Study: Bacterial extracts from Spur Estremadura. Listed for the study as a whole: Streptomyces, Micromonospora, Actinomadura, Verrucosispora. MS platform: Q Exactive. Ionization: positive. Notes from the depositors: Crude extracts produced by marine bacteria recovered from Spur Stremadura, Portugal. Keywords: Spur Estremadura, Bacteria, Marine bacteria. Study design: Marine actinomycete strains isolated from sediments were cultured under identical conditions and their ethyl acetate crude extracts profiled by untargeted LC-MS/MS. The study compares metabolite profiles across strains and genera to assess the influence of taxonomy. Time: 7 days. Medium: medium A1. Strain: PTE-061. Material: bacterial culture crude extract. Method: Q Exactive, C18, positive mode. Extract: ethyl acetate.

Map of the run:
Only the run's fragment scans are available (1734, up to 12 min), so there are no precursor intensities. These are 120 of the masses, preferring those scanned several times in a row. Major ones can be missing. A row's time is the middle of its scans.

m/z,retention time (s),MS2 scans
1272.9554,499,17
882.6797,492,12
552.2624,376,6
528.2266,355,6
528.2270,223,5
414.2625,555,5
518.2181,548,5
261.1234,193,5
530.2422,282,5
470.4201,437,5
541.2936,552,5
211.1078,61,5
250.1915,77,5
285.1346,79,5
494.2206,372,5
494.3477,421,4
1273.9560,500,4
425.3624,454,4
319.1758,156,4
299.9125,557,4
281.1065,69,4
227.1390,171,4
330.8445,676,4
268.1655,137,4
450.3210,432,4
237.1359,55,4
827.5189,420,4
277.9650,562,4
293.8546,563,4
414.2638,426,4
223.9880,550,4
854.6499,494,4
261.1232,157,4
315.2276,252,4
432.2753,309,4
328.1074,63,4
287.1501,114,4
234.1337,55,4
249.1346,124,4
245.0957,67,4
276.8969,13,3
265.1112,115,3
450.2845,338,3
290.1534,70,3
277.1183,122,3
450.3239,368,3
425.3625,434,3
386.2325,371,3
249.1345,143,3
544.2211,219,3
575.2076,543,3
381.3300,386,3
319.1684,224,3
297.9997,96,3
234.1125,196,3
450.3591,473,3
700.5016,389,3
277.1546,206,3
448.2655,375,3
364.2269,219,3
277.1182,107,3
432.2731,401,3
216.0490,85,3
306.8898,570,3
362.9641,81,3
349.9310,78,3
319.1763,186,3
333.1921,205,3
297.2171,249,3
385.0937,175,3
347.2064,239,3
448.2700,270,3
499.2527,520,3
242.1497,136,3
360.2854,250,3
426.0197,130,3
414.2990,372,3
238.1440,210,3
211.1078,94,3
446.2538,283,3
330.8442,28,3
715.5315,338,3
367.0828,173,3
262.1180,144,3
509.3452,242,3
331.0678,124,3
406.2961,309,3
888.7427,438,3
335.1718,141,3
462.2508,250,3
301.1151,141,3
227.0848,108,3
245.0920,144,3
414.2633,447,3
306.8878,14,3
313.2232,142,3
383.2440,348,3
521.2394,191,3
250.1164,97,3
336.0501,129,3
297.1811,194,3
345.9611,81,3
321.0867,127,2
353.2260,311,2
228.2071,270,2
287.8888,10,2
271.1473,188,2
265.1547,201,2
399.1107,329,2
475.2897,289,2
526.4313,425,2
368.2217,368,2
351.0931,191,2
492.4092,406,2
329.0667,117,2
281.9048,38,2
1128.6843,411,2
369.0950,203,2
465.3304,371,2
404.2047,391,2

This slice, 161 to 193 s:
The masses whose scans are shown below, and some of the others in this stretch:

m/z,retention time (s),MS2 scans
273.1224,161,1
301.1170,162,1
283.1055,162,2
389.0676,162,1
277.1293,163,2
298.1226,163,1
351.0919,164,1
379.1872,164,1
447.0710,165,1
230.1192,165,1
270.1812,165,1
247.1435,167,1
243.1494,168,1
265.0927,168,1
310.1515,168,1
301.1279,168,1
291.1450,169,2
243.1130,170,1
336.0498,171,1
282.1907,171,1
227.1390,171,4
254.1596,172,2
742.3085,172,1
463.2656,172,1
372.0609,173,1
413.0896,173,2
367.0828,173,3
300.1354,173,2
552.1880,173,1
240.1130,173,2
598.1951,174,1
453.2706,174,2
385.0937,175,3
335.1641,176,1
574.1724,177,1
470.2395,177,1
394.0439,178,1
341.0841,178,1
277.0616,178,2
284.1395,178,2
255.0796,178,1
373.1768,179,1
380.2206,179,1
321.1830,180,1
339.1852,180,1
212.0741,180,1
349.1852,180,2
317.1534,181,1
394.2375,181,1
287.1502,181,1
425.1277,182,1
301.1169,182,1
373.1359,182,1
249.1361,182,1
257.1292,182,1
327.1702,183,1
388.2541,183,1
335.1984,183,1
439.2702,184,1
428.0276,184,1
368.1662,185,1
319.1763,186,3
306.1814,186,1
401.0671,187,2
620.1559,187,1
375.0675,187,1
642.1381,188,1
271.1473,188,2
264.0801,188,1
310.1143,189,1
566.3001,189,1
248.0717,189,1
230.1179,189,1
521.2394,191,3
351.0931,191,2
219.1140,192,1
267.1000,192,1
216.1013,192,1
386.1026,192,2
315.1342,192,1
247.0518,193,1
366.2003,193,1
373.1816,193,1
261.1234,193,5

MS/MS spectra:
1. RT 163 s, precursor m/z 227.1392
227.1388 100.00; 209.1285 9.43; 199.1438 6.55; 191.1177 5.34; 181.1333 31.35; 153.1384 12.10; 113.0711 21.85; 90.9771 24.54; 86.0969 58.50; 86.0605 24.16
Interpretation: C11H19N2O3+; most likely C11H18N2O3 as [M+H]+. No structure assigned. (p = 0.94). Class: Carboxylic acids and derivatives.
Structure candidates for C11H18N2O3 [M+H]+, most likely first: CC(C)CC1NC(=O)C2C(O)CCN2C1=O (27%); cyclo(L-Leu-L-4-Hyp), CC(C)CC1NC(=O)C2CC(O)CN2C1=O (12%); cyclo(2-Hydroxy-Pro-Leu), CC(C)CC1NC(=O)C2(O)CCCN2C1=O (9%); CCC(C)C1NC(=O)C2C(O)CCN2C1=O (6%); CC(C)CC1N=C(O)C2CCC(O)N2C1=O (6%); not listed (40%)
Annotated peaks: m/z 86.0605 C4H8NO+ loss of C7H11NO2; m/z 86.0969 C5H12N+ loss of C6H7NO3; m/z 113.0711 C5H9N2O+ loss of C6H10O2; m/z 153.1384 C9H17N2+ loss of C2H2O3; m/z 181.1333 C10H17N2O+ loss of CH2O2; m/z 191.1177 C11H15N2O+ loss of 2 H2O; m/z 199.1438 C10H19N2O2+ loss of CO; m/z 209.1285 C11H17N2O2+ loss of H2O; m/z 227.1388 C11H19N2O3+ precursor

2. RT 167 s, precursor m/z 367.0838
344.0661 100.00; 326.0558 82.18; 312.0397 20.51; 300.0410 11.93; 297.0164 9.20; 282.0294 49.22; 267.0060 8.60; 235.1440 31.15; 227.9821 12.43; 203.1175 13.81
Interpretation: Likely iron adduct ion: FeC16H23O6+. This scan alone may not settle the call. (p = 0.69)

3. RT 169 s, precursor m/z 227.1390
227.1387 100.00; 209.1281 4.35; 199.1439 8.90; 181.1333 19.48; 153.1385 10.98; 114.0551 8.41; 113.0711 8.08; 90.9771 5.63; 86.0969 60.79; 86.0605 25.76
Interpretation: Composition C11H19N2O3+; not identified further. (p = 1.00). Class: Carboxylic acids and derivatives.
Annotated peaks: m/z 86.0605 C4H8NO+ loss of C7H11NO2; m/z 86.0969 C5H12N+ loss of C6H7NO3; m/z 113.0711 C5H9N2O+ loss of C6H10O2; m/z 114.0551 C5H8NO2+ loss of C6H11NO; m/z 153.1385 C9H17N2+ loss of C2H2O3; m/z 181.1333 C10H17N2O+ loss of CH2O2; m/z 199.1439 C10H19N2O2+ loss of CO; m/z 209.1281 C11H17N2O2+ loss of H2O; m/z 227.1387 C11H19N2O3+ precursor

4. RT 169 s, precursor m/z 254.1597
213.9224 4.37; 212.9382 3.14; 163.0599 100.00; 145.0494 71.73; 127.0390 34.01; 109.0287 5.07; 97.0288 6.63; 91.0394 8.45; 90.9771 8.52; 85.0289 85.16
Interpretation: C10H24NO6+; most likely C10H20O6 as [M+NH4]+. No structure assigned. Much of the strong signal is not assigned to this ion.

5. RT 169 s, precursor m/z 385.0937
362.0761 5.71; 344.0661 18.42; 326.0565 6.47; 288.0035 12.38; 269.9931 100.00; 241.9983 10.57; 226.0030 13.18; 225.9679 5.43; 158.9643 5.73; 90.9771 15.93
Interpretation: Likely iron adduct ion: FeC16H25O7+. (p = 0.58)

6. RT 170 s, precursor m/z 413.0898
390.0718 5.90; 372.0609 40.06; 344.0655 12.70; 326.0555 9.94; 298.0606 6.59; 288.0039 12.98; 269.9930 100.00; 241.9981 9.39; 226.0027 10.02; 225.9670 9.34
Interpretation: Likely iron adduct ion: FeC17H25O8+. (p = 0.71)

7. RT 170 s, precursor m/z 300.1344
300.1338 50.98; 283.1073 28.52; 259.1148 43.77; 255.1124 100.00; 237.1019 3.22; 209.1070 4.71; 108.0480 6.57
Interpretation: C16H18N3O3+; most likely C16H17N3O3 as [M+H]+. No structure assigned. (p = 0.90).
Annotated peaks: m/z 209.1070 C14H13N2+ loss of C2H5NO3; m/z 255.1124 C15H15N2O2+ loss of CH3NO; m/z 283.1073 C16H15N2O3+ loss of NH3; m/z 300.1338 C16H18N3O3+ precursor

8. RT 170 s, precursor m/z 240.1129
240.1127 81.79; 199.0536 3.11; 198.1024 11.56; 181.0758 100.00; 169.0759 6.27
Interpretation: C14H14N3O+; most likely C14H13N3O as [M+H]+. No structure assigned. (p = 0.97).
Structure candidates for C14H13N3O [M+H]+, most likely first: CC(=O)NCc1nccc2c1[nH]c1ccccc12 (in silico) (10%); N-(4-quinoxalin-6-ylbut-3-ynyl)acetamide, CC(=O)NCCC#Cc1ccc2nccnc2c1 (5%); N-(4-quinoxalin-2-ylbut-3-ynyl)acetamide, CC(=O)NCCC#Cc1cnc2ccccc2n1 (4%); not listed (81%)
Annotated peaks: m/z 169.0759 C11H9N2+ loss of C3H5NO; m/z 181.0758 C12H9N2+ loss of C2H5NO; m/z 198.1024 C12H12N3+ loss of C2H2O; m/z 240.1127 C14H14N3O+ precursor

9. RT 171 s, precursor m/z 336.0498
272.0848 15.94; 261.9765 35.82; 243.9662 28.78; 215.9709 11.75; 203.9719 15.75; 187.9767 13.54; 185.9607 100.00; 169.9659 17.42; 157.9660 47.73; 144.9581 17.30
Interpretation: Likely inorganic or metal-containing ion. (p = 0.80)

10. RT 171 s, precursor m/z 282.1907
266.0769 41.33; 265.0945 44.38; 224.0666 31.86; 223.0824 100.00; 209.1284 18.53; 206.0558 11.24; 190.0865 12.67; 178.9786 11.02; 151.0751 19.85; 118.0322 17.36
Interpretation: Best ion formula, uncertain: C12H28NO6+. This scan alone may not settle the call. Much of the strong signal is not assigned to this ion.

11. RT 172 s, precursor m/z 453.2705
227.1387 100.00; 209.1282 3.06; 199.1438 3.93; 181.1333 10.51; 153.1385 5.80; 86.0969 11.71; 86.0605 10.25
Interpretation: Comes out with scan 1, and together they fit one molecule, C11H18N2O3, as [M+H]+ there and [2M+H]+ here. So this ion is probably C22H37N4O6+.
Annotated peaks: m/z 86.0605 C4H8NO+; m/z 86.0969 C5H12N+; m/z 153.1385 C9H17N2+; m/z 181.1333 C10H17N2O+; m/z 227.1387 C11H19N2O3+

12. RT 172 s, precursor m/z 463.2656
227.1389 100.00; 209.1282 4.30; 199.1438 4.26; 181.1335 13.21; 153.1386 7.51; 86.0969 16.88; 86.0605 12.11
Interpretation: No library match. Formula candidates: C21H39N2O9+ 0.50. Fragments with one fitting formula: 153.1386 C9H17N2+, 86.0969 C5H12N+, 86.0605 C4H8NO+. Often a marker: 86.0969 (leucine or isoleucine immonium); isomers are possible.

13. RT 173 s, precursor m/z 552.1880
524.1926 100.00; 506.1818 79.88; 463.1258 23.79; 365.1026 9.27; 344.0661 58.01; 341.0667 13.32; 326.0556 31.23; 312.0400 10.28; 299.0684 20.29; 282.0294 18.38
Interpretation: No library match. No confident formula. Losses from the precursor: CO to 524.1926, CH2O2 to 506.1818.

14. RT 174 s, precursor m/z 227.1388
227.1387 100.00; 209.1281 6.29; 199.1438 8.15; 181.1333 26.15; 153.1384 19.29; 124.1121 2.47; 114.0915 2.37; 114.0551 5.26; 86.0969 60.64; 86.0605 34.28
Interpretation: Composition C11H19N2O3+; not identified further. (p = 1.00). Class: Carboxylic acids and derivatives.
Annotated peaks: m/z 86.0605 C4H8NO+ loss of C7H11NO2; m/z 86.0969 C5H12N+ loss of C6H7NO3; m/z 114.0551 C5H8NO2+ loss of C6H11NO; m/z 124.1121 C8H14N+ loss of C3H5NO3; m/z 153.1384 C9H17N2+ loss of C2H2O3; m/z 181.1333 C10H17N2O+ loss of CH2O2; m/z 199.1438 C10H19N2O2+ loss of CO; m/z 209.1281 C11H17N2O2+ loss of H2O; m/z 227.1387 C11H19N2O3+ precursor

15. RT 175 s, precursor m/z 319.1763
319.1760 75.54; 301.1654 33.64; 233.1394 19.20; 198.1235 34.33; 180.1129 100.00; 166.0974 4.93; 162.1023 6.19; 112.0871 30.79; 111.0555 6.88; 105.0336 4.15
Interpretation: Formula only (level 4): C16H22N4O3, [M+H]+.
Annotated peaks: m/z 105.0336 C7H5O+; m/z 111.0555 C5H7N2O+; m/z 112.0871 C5H10N3+; m/z 162.1023 C9H12N3+ loss of C7H11NO3; m/z 166.0974 C8H12N3O+ loss of C8H11NO2; m/z 180.1129 C9H14N3O+ loss of C7H9NO2; m/z 198.1235 C9H16N3O2+ loss of C7H7NO; m/z 233.1394 C12H17N4O+ loss of C4H6O2; m/z 301.1654 C16H21N4O2+ loss of H2O; m/z 319.1760 C16H23N4O3+ precursor

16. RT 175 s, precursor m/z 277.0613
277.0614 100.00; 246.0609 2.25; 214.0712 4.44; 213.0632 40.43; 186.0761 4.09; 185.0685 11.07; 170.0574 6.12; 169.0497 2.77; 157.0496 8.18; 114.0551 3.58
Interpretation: Best ion formula, uncertain: C11H14N2NaO3S+. This ion alone may not settle the call. (p = 0.74).
Annotated peaks: m/z 114.0551 C5H8NO2+ loss of C6H6NNaOS; m/z 157.0496 C8H8NNaO+•; m/z 170.0574 C9H9NNaO+ loss of C2H5NO2S; m/z 185.0685 C9H10N2NaO+ loss of C2H4O2S; m/z 186.0761 C9H11N2NaO+•; m/z 213.0632 C10H10N2NaO2+ loss of CH4OS; m/z 214.0712 C10H11N2NaO2+•; m/z 277.0614 C11H14N2NaO3S+ precursor

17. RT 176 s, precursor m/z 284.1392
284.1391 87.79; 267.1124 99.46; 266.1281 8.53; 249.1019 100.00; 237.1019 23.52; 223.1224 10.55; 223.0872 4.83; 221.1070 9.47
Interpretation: C16H18N3O2+; most likely C16H17N3O2 as [M+H]+. No structure assigned. (p = 0.94).
Annotated peaks: m/z 221.1070 C15H13N2+ loss of CH5NO2; m/z 223.0872 C14H11N2O+ loss of C2H7NO; m/z 223.1224 C15H15N2+ loss of CH3NO2; m/z 237.1019 C15H13N2O+ loss of CH5NO; m/z 249.1019 C16H13N2O+ loss of H2O + NH3; m/z 266.1281 C16H16N3O+ loss of H2O; m/z 267.1124 C16H15N2O2+ loss of NH3; m/z 284.1391 C16H18N3O2+ precursor

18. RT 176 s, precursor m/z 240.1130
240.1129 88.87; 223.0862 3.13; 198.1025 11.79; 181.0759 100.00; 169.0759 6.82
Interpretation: C14H14N3O+; most likely C14H13N3O as [M+H]+. No structure assigned. (p = 0.97).
Structure candidates for C14H13N3O [M+H]+, most likely first: CC(=O)NCc1nccc2c1[nH]c1ccccc12 (in silico) (10%); N-(4-quinoxalin-6-ylbut-3-ynyl)acetamide, CC(=O)NCCC#Cc1ccc2nccnc2c1 (5%); N-(4-quinoxalin-2-ylbut-3-ynyl)acetamide, CC(=O)NCCC#Cc1cnc2ccccc2n1 (4%); not listed (81%)
Annotated peaks: m/z 169.0759 C11H9N2+ loss of C3H5NO; m/z 181.0759 C12H9N2+ loss of C2H5NO; m/z 198.1025 C12H12N3+ loss of C2H2O; m/z 240.1129 C14H14N3O+ precursor

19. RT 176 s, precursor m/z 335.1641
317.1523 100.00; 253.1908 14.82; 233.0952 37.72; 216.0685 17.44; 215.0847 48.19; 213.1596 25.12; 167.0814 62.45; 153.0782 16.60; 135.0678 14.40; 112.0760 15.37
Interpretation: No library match. Formula candidates: C14H27N2O5S+ 0.62. Top candidate: [M+H]+ of C14H26N2O5S. If C14H27N2O5S+: assigned ions: 317.1523 C14H25N2O4S+, 253.1908 C14H25N2O2+, 233.0952 C9H17N2O3S+, 216.0685 C9H14NO3S+, 215.0847 C9H15N2O2S+, 213.1596 C11H21N2O2+, 167.0814 C8H11N2O2+, 112.0760 C6H10NO+.

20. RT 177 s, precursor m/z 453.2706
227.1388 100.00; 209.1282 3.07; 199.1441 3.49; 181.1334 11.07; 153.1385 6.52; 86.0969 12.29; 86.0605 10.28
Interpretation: This mass peaks at the same time as that of scan 1, and the two masses fit one molecule, C11H18N2O3, as [M+H]+ there and [2M+H]+ here. That would make the ion C22H37N4O6+.
Annotated peaks: m/z 86.0605 C4H8NO+; m/z 86.0969 C5H12N+; m/z 153.1385 C9H17N2+; m/z 181.1334 C10H17N2O+; m/z 227.1388 C11H19N2O3+

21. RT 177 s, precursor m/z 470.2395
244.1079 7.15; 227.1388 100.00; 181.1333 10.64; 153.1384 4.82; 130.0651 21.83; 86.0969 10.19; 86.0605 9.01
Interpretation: Composition C24H32N5O5+; not identified further. (p = 0.97). Class: Carboxylic acids and derivatives.
Annotated peaks: m/z 86.0605 C4H8NO+; m/z 86.0969 C5H12N+; m/z 130.0651 C9H8N+; m/z 153.1384 C9H17N2+; m/z 181.1333 C10H17N2O+; m/z 227.1388 C11H19N2O3+; m/z 244.1079 C13H14N3O2+

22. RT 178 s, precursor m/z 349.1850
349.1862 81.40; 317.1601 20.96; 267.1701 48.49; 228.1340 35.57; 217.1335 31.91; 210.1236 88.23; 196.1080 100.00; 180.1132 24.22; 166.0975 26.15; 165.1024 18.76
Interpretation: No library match. Formula candidates: C15H26N4NaO4+ 0.08. Losses from the precursor: CH4O to 317.1601. Fragments with one fitting formula: 166.0975 C8H12N3O+, 165.1024 C9H13N2O+.

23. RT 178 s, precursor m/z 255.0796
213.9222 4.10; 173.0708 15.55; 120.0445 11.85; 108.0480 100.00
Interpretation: C11H15N2O3S+; most likely C11H14N2O3S as [M+H]+. No structure assigned. (p = 0.71).
Annotated peaks: m/z 108.0480 C3H10NOS+ loss of C8H5NO2; m/z 120.0445 C7H6NO+ loss of C4H9NO2S; m/z 173.0708 C10H9N2O+

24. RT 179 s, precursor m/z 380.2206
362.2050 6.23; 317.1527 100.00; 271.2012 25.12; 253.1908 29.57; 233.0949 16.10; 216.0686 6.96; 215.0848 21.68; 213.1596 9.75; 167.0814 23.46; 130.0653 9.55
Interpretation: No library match. No confident formula. Fragments with one fitting formula: 167.0814 C8H11N2O2+, 130.0653 C9H8N+.

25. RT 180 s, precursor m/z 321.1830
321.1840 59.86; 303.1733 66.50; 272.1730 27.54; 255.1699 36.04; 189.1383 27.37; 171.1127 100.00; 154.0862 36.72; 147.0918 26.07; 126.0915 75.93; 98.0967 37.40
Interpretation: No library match. Formula candidates: C14H29N2O4S+ 0.59. Top candidate: [M+H]+ of C14H28N2O4S. If C14H29N2O4S+: fragments: 303.1733 C14H27N2O3S+, 255.1699 C13H23N2O3+, 189.1383 C12H17N2+, 171.1127 C8H15N2O2+, 154.0862 C8H12NO2+, 147.0918 C9H11N2+, 126.0915 C7H12NO+, 98.0967 C6H12N+. Losses from the precursor: H2O to 303.1733.

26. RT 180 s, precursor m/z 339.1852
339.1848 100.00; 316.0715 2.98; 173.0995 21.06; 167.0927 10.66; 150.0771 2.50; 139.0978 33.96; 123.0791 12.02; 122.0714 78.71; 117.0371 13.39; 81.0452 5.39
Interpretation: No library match. Formula candidates: C16H27N4O2S+ 0.24. Fragments with one fitting formula: 167.0927 C7H11N4O+, 139.0978 C6H11N4+, 122.0714 C6H8N3+, 81.0452 C4H5N2+.

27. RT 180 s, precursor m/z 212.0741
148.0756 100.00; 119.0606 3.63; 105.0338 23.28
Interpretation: Best ion formula, uncertain: C10H14NO2S+. (p = 0.73). Class: Benzene and substituted derivatives.
Annotated peaks: m/z 105.0338 C7H5O+ loss of C3H9NOS; m/z 148.0756 C9H10NO+ loss of CH4OS

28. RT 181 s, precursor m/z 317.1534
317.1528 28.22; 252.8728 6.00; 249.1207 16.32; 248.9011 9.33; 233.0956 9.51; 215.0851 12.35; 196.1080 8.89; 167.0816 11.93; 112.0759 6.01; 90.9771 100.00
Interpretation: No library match. No confident formula. Fragments with one fitting formula: 167.0816 C8H11N2O2+, 112.0759 C6H10NO+.

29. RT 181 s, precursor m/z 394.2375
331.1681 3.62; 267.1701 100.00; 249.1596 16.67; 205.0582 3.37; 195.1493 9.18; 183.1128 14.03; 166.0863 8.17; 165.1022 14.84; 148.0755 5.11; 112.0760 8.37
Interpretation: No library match. Formula candidates: C17H36N3O5S+ 0.24. Fragments with one fitting formula: 165.1022 C9H13N2O+, 112.0760 C6H10NO+.

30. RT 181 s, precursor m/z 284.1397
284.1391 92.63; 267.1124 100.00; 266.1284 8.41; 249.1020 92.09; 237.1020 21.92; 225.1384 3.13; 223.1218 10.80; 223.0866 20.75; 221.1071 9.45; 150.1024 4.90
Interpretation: C16H18N3O2+; most likely C16H17N3O2 as [M+H]+. No structure assigned. (p = 0.93).
Annotated peaks: m/z 150.1024 C8H12N3+ loss of C8H6O2; m/z 221.1071 C15H13N2+ loss of CH5NO2; m/z 223.0866 C14H11N2O+ loss of C2H7NO; m/z 237.1020 C15H13N2O+ loss of CH5NO; m/z 249.1020 C16H13N2O+ loss of H2O + NH3; m/z 266.1284 C16H16N3O+ loss of H2O; m/z 267.1124 C16H15N2O2+ loss of NH3; m/z 284.1391 C16H18N3O2+ precursor

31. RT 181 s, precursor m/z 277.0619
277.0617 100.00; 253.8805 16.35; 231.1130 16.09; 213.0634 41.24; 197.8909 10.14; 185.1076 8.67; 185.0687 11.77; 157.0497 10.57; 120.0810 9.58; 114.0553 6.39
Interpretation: Comes out with scan 23, and the two masses fit one molecule, C11H14N2O3S, as [M+H]+ there and [M+Na]+ here. The ion is then C11H14N2NaO3S+.
Annotated peaks: m/z 114.0553 C5H8NO2+ loss of C6H6NNaOS; m/z 120.0810 C8H10N+ loss of C3H4NNaO3S; m/z 157.0497 C8H8NNaO+•; m/z 185.0687 C9H10N2NaO+ loss of C2H4O2S; m/z 213.0634 C10H10N2NaO2+ loss of CH4OS; m/z 277.0617 C11H14N2NaO3S+ precursor

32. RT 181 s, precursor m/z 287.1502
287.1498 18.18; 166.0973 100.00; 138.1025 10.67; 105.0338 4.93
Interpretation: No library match. Formula candidates: C15H19N4O2+ 0.89. Top candidate: [M+H]+ of C15H18N4O2. If C15H19N4O2+: assigned product ions: 166.0973 C8H12N3O+, 138.1025 C7H12N3+, 105.0338 C7H5O+.

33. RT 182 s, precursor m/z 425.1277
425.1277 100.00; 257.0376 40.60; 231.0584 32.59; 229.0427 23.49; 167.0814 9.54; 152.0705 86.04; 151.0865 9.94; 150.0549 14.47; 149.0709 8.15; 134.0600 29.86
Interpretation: C21H21N4O4S+; most likely C21H20N4O4S as [M+H]+. No structure assigned. (p = 0.72).
Annotated peaks: m/z 134.0600 C8H8NO+; m/z 149.0709 C8H9N2O+; m/z 150.0549 C8H8NO2+; m/z 151.0865 C8H11N2O+; m/z 152.0705 C8H10NO2+; m/z 167.0814 C8H11N2O2+; m/z 229.0427 C12H9N2OS+ loss of C9H12N2O3; m/z 231.0584 C12H11N2OS+ loss of C9H10N2O3; m/z 257.0376 C13H9N2O2S+ loss of C8H12N2O2; m/z 425.1277 C21H21N4O4S+ precursor

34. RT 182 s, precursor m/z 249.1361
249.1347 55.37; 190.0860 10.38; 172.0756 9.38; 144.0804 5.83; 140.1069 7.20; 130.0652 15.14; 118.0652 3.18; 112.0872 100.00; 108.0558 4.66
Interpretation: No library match. No confident formula. Fragments with one fitting formula: 144.0804 C10H10N+, 140.1069 C8H14NO+, 130.0652 C9H8N+, 112.0872 C5H10N3+. Often a marker: 130.0652 (indole methylene); isomers are possible.

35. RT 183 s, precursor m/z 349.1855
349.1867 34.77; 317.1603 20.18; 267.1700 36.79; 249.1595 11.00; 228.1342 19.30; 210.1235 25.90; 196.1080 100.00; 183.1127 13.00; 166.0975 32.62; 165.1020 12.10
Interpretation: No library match. Formula candidates: C17H25N4O4+ 0.48. Losses from the precursor: CH4O to 317.1603. Fragments with one fitting formula: 166.0975 C8H12N3O+.

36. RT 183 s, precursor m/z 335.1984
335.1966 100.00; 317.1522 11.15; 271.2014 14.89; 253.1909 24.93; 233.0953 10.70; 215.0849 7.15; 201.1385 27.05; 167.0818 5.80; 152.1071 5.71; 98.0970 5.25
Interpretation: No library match. No confident formula. Fragments with one fitting formula: 167.0818 C8H11N2O2+, 152.1071 C9H14NO+, 98.0970 C6H12N+.

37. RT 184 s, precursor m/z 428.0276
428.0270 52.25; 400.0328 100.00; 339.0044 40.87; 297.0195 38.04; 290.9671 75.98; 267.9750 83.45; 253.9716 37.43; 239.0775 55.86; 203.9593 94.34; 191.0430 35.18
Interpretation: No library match. No confident formula. Losses from the precursor: CO to 400.0328.

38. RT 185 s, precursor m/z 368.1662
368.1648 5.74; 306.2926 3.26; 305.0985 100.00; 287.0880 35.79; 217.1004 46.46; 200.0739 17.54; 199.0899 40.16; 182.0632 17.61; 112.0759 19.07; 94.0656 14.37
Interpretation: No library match. No confident formula. Fragments with one fitting formula: 112.0759 C6H10NO+, 94.0656 C6H8N+.

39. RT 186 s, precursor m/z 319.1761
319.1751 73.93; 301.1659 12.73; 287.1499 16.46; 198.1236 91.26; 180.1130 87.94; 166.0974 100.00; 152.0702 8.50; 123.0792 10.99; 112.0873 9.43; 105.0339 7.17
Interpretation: Best ion formula, uncertain: C16H23N4O3+. (p = 0.69).
Annotated peaks: m/z 105.0339 C7H5O+; m/z 112.0873 C5H10N3+; m/z 123.0792 C6H9N3+•; m/z 152.0702 C8H10NO2+ loss of C8H13N3O; m/z 166.0974 C8H12N3O+ loss of C8H11NO2; m/z 180.1130 C9H14N3O+ loss of C7H9NO2; m/z 198.1236 C9H16N3O2+ loss of C7H7NO; m/z 287.1499 C15H19N4O2+ loss of CH4O; m/z 301.1659 C16H21N4O2+ loss of H2O; m/z 319.1751 C16H23N4O3+ precursor

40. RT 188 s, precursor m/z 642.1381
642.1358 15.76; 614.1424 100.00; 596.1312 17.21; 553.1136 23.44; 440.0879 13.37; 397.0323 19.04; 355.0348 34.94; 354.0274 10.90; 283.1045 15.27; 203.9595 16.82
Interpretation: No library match. No confident formula. Losses from the precursor: CO to 614.1424, CH2O2 to 596.1312.

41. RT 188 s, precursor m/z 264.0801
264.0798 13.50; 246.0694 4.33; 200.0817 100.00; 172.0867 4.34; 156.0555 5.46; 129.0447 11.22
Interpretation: C12H14N3O2S+; most likely C12H13N3O2S as [M+H]+. No structure assigned. (p = 0.77).
Structure candidates for C12H13N3O2S [M+H]+, most likely first: CSc1ncc2cc(C3CCOC3)[n+]([O-])cc2n1 (14%); CS(=O)CCC1Nc2cccc(C#N)c2NC1=O (7%); not listed (79%)
Annotated peaks: m/z 129.0447 C8H5N2+ loss of C4H9NO2S; m/z 156.0555 C9H6N3+ loss of C3H8O2S; m/z 172.0867 C10H10N3+ loss of C2H4O2S; m/z 200.0817 C11H10N3O+ loss of CH4OS; m/z 246.0694 C12H12N3OS+ loss of H2O; m/z 264.0798 C12H14N3O2S+ precursor

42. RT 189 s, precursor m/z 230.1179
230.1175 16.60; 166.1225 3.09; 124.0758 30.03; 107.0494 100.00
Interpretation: Composition C14H16NO2+; not identified further. (p = 1.00).
Annotated peaks: m/z 107.0494 C7H7O+ loss of C7H9NO; m/z 124.0758 C7H10NO+ loss of C7H6O; m/z 230.1175 C14H16NO2+ precursor

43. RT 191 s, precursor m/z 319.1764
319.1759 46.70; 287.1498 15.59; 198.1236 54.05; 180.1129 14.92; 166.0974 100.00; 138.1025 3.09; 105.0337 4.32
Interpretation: Best ion formula, uncertain: C16H23N4O3+. (p = 0.69).
Annotated peaks: m/z 105.0337 C7H5O+; m/z 166.0974 C8H12N3O+ loss of C8H11NO2; m/z 180.1129 C9H14N3O+ loss of C7H9NO2; m/z 198.1236 C9H16N3O2+ loss of C7H7NO; m/z 287.1498 C15H19N4O2+ loss of CH4O; m/z 319.1759 C16H23N4O3+ precursor

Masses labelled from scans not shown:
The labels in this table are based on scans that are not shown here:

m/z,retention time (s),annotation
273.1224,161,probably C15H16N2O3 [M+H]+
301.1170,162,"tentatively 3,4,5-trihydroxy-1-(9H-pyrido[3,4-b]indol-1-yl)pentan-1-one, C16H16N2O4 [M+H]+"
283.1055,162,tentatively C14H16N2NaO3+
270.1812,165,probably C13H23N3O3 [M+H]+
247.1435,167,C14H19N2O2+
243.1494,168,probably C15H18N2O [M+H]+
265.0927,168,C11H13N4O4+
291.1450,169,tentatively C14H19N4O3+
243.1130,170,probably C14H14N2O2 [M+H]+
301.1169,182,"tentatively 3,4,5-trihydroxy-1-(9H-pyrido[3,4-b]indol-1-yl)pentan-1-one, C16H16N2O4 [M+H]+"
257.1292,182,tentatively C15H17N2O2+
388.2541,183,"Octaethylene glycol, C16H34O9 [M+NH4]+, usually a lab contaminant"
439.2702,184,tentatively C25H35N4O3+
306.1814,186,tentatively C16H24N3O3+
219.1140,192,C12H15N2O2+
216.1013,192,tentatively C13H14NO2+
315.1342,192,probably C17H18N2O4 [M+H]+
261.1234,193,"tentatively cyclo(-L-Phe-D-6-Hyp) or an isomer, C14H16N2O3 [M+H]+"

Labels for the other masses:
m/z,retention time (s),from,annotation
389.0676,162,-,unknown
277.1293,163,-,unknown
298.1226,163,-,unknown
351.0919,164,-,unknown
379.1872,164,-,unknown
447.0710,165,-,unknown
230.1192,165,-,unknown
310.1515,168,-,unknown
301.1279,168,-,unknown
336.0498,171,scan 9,probably an inorganic or metal-containing ion
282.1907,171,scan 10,tentatively C12H28NO6+ (the spectrum may be mixed)
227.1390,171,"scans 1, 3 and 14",probably C11H18N2O3 [M+H]+
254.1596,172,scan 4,probably C10H20O6 [M+NH4]+ (the spectrum may be mixed)
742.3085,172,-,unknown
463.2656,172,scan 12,unknown
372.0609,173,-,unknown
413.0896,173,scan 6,probably an iron adduct ion
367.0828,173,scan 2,probably an iron adduct ion
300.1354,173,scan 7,probably C16H17N3O3 [M+H]+
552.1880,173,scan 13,unknown
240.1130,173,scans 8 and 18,probably C14H13N3O [M+H]+
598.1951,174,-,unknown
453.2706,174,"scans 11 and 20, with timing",probably [2M+H]+ of the molecule that gives 227.1390 (C11H18N2O3)
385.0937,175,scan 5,probably an iron adduct ion
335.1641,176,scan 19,unknown
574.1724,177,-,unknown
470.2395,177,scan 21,C24H32N5O5+
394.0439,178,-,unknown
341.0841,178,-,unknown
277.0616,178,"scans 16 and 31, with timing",probably [M+Na]+ of the molecule that gives 255.0796 (C11H14N2O3S)
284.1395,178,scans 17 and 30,probably C16H17N3O2 [M+H]+
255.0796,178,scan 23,probably C11H14N2O3S [M+H]+
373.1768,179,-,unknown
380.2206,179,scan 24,unknown
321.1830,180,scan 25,unknown
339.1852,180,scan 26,unknown
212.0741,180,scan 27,tentatively C10H14NO2S+
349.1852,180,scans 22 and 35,unknown
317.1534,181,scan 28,unknown
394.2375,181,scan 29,unknown
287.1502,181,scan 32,unknown
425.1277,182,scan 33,probably C21H20N4O4S [M+H]+
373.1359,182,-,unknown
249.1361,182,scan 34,unknown
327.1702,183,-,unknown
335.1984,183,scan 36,unknown
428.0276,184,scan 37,unknown
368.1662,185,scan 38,unknown
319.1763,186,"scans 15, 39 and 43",probably C16H22N4O3 [M+H]+
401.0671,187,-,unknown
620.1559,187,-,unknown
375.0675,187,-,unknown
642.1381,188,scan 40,unknown
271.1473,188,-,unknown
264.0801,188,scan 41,probably C12H13N3O2S [M+H]+
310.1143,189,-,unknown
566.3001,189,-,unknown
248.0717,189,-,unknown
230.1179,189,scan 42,C14H16NO2+
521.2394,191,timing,probably [2M+H]+ of the molecule that gives 261.1234 (tentatively cyclo(-L-Phe-D-6-Hyp) or an isomer)
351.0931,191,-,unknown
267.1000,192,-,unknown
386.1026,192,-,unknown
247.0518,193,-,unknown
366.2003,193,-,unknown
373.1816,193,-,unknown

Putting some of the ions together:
- At 171 s, 2 masses probably come from one molecule, C11H18N2O3: 227.1390 [M+H]+ and 453.2706 [2M+H]+.
- At 178 s, 2 masses probably come from one molecule, C11H14N2O3S: 255.0796 [M+H]+ and 277.0616 [M+Na]+.
- At 193 s, 2 masses probably come from one molecule, tentatively cyclo(-L-Phe-D-6-Hyp) or an isomer (C14H16N2O3): 261.1234 [M+H]+ and 521.2394 [2M+H]+.